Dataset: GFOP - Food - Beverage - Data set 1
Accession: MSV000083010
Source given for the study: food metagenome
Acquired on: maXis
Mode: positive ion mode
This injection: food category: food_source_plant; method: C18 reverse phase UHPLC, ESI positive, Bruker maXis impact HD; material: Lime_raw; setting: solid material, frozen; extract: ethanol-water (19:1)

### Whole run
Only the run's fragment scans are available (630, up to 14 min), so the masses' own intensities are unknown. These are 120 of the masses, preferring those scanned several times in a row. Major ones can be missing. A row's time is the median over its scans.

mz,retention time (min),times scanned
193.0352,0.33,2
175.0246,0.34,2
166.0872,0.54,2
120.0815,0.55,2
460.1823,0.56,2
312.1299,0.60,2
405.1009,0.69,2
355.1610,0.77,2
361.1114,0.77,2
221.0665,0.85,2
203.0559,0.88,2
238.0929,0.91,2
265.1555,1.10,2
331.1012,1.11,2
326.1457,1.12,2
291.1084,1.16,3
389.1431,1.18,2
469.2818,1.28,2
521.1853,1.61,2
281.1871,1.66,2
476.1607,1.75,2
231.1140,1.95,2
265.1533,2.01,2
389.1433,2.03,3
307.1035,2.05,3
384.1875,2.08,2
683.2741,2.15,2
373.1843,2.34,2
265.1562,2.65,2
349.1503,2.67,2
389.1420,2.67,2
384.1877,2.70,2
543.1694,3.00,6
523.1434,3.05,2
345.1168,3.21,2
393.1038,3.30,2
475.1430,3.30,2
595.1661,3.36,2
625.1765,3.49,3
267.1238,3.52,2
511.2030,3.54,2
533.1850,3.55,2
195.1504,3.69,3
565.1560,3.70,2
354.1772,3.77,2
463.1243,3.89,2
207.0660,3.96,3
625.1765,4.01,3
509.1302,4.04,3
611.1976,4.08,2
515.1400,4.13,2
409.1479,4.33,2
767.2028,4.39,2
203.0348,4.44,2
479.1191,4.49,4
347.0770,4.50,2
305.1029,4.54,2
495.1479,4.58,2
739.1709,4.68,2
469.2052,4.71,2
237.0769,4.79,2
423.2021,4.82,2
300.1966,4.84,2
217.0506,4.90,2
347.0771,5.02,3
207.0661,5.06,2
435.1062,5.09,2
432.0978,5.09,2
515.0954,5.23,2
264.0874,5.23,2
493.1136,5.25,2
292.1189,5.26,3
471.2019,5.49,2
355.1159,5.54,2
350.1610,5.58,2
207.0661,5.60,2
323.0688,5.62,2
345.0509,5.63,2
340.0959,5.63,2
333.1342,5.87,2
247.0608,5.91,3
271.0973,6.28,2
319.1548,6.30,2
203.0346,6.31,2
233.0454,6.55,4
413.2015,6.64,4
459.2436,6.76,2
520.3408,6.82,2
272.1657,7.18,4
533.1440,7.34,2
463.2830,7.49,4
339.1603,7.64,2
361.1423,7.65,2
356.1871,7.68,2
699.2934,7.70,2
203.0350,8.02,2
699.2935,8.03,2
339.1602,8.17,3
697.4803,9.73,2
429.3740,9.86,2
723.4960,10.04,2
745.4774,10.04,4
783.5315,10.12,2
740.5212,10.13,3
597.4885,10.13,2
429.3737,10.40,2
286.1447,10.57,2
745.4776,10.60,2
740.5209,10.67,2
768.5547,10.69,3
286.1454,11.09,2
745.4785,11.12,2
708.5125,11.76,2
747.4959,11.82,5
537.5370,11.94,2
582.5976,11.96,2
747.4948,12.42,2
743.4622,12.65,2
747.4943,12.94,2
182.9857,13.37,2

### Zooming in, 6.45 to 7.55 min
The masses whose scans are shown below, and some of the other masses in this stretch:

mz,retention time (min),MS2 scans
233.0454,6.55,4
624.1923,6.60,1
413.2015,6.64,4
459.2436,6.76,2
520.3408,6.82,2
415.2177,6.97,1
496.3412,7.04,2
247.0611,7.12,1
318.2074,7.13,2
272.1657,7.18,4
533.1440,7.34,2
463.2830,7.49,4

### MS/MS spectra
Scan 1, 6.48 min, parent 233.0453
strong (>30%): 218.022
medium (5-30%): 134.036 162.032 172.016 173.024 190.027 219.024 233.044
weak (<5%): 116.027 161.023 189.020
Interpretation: Composition C12H9O5+; not identified further.
Peaks:
  134.036 C8H6O2+•
  162.032 C9H6O3+•
  218.022 C11H6O5+•
  233.044 precursor

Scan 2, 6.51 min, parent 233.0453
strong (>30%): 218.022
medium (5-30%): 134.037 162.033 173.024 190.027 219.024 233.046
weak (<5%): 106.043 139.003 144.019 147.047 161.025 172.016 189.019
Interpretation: Composition C12H9O5+; not identified further. Likely class: Coumarins and derivatives.
Peaks:
  134.037 C8H6O2+•
  162.033 C9H6O3+•
  218.022 C11H6O5+•
  233.046 precursor

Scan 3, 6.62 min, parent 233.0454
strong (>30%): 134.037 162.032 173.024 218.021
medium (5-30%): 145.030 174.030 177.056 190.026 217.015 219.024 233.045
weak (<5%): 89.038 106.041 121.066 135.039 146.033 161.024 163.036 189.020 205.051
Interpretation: Level 3: related to the [M+H]+ ion of methoxsalen, COc1c2occc2cc2ccc(=O)oc12, with +O (+15.9949 Da). Ion C12H9O5+, neutral C12H8O5. The link is tentative.
Peaks:
  89.038 C7H5+ (loss of C5H4O5)
  134.037 C8H6O2+•
  145.030 C9H5O2+ (loss of C3H4O3)
  161.024 C9H5O3+ (loss of C3H4O2)
  162.032 C9H6O3+•
  177.056 C10H9O3+ (loss of C2O2)
  190.026 C10H6O4+•
  205.051 C11H9O4+ (loss of CO)
  218.021 C11H6O5+•
  233.045 precursor

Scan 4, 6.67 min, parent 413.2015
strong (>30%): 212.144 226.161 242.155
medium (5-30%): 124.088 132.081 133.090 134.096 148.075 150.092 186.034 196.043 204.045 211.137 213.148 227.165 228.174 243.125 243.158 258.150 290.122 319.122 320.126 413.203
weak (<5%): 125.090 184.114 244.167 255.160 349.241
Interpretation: Candidate ion formulas, none certain: C22H29N4O2S+, score 0.19. Low-mass fragments fit 132.081 C9H10N+.

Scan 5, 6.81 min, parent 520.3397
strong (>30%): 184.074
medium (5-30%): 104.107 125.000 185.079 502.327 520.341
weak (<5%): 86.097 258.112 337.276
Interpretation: Level 3: LPC 18:2 | C26H50NO7P | [M+H]+.
Peaks:
  86.097 C5H12N+
  104.107 C5H14NO+
  125.000 C2H6O4P+
  184.074 C5H15NO4P+
  520.341 precursor

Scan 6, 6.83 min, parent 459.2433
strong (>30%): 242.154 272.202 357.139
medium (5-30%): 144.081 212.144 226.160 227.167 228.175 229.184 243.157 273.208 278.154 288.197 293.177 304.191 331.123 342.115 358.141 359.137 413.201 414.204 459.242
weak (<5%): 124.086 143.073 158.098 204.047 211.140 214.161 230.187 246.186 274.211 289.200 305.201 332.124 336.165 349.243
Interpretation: Mass differences fit C2H6O to 413.201. Low-mass fragments fit 144.081 C10H10N+.

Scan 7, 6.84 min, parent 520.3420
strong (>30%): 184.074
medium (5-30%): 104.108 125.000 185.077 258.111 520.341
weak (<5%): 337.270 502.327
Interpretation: lysophosphatidylcholine; LPC 18:2; C26H50NO7P; [M+H]+.
Peaks:
  104.108 C5H14NO+
  125.000 C2H6O4P+
  184.074 C5H15NO4P+
  258.111 C8H21NO6P+
  520.341 precursor

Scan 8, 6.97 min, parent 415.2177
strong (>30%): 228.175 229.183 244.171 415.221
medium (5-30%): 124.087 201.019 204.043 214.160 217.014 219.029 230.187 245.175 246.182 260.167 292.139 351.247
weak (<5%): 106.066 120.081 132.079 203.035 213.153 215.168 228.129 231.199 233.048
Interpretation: Tentative composition C22H31N4O2S+.
Peaks:
  106.066 C7H8N+
  124.087 C6H10N3+
  214.160 C15H20N+
  228.175 C16H22N+ (loss of C6H9N3O2S)
  229.183 C16H23N+•
  244.171 C16H22NO+ (loss of C6H9N3OS)
  292.139 C16H22NO2S+ (loss of C6H9N3)
  415.221 precursor

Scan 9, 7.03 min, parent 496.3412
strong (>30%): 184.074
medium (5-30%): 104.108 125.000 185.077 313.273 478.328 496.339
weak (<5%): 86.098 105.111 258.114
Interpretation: Level 3: LPC 16:0 | C24H50NO7P | [M+H]+. The spectrum gives chain length, not branching or attachment site.
Peaks:
  104.108 C5H14NO+
  125.000 C2H6O4P+
  184.074 C5H15NO4P+
  496.339 precursor

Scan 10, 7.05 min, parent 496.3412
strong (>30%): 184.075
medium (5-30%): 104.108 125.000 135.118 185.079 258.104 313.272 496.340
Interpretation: Fragments are those of a lysophosphatidylcholine. Mass fits LPC 16:0, C24H50NO7P, as [M+H]+.
Peaks:
  104.108 C5H14NO+
  125.000 C2H6O4P+
  135.118 C10H15+
  184.075 C5H15NO4P+
  496.340 precursor

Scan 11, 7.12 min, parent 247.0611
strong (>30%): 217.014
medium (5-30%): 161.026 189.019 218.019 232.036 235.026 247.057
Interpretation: Neutral formula C13H10O5 ([M+H]+); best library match Isopimpinellin, SMILES COc1c2ccoc2c(OC)c2oc(=O)ccc12. (Coumarins and derivatives)

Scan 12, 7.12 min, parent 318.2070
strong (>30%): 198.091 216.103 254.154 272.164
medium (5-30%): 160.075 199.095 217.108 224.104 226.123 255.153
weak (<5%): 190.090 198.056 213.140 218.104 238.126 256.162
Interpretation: Composition C19H28NO3+; not identified further.
Peaks:
  216.103 C13H14NO2+ (loss of C6H14O)
  254.154 C17H20NO+

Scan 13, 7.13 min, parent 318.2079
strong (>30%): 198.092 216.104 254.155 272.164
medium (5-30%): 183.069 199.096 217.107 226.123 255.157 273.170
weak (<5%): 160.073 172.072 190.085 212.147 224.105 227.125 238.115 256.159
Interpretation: Composition C19H28NO3+; not identified further.
Peaks:
  216.104 C13H14NO2+ (loss of C6H14O)
  254.155 C17H20NO+

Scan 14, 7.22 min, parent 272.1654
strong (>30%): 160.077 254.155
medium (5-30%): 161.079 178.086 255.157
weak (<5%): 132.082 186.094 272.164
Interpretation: C17H22NO2+; most likely C17H21NO2 as [M+H]+. No structure assigned.
Peaks:
  132.082 C9H10N+ (loss of C8H12O2)
  160.077 C10H10NO+ (loss of C7H12O)
  254.155 C17H20NO+ (loss of H2O)
  272.164 precursor

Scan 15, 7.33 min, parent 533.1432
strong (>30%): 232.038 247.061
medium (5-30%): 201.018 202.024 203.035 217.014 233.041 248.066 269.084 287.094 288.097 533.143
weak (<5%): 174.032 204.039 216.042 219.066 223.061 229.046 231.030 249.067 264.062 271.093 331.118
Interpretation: Candidate ion formulas, none certain: C16H31N4O12P2+, score 0.13.

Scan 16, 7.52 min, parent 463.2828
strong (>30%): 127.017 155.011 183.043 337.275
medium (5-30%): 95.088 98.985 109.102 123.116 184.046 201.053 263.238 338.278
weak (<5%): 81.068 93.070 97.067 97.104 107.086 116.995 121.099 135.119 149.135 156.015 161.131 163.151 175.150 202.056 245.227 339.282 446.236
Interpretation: [M+H]+ of C23H43O7P; a weak lead is CCCCCC=CCC=CCCCCCCCC(=O)OCC(O)COP(=O)(O)OCC or something close to it. Likely class: Glycerophospholipids.
Peaks:
  98.985 H4O4P+
  109.102 C8H13+
  123.116 C9H15+
  127.017 C2H8O4P+
  155.011 C3H8O5P+
  183.043 C5H12O5P+
  201.053 C5H14O6P+
  263.238 C18H31O+
  337.275 C21H37O3+ (loss of C2H7O4P)
Chance of each structure for C23H43O7P [M+H]+:
  CCCCCC=CCC=CCCCCCCCC(=O)OCC(O)COP(=O)(O)OCC, p=0.41
  CCCCCC=CCC=CCCCCCCCC(=O)OC(CO)COP(=O)(O)OCC (in silico), p=0.05
  not listed, p=0.54

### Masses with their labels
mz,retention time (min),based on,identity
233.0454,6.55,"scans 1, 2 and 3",probably C12H8O5 [M+H]+
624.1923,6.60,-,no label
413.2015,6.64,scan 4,no label
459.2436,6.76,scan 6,no label
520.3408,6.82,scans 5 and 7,"LPC 18:2, C26H50NO7P [M+H]+"
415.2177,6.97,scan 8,tentatively C22H31N4O2S+
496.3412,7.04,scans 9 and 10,"LPC 16:0, C24H50NO7P [M+H]+"
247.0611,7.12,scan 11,"putatively Isopimpinellin, C13H10O5 [M+H]+"
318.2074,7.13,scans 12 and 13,C19H28NO3+
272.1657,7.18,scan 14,probably C17H21NO2 [M+H]+
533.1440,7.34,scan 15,no label
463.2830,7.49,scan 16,"tentatively CCCCCC=CCC=CCCCCCCCC(=O)OCC(O)COP(=O)(O)OCC or an isomer, C23H43O7P [M+H]+"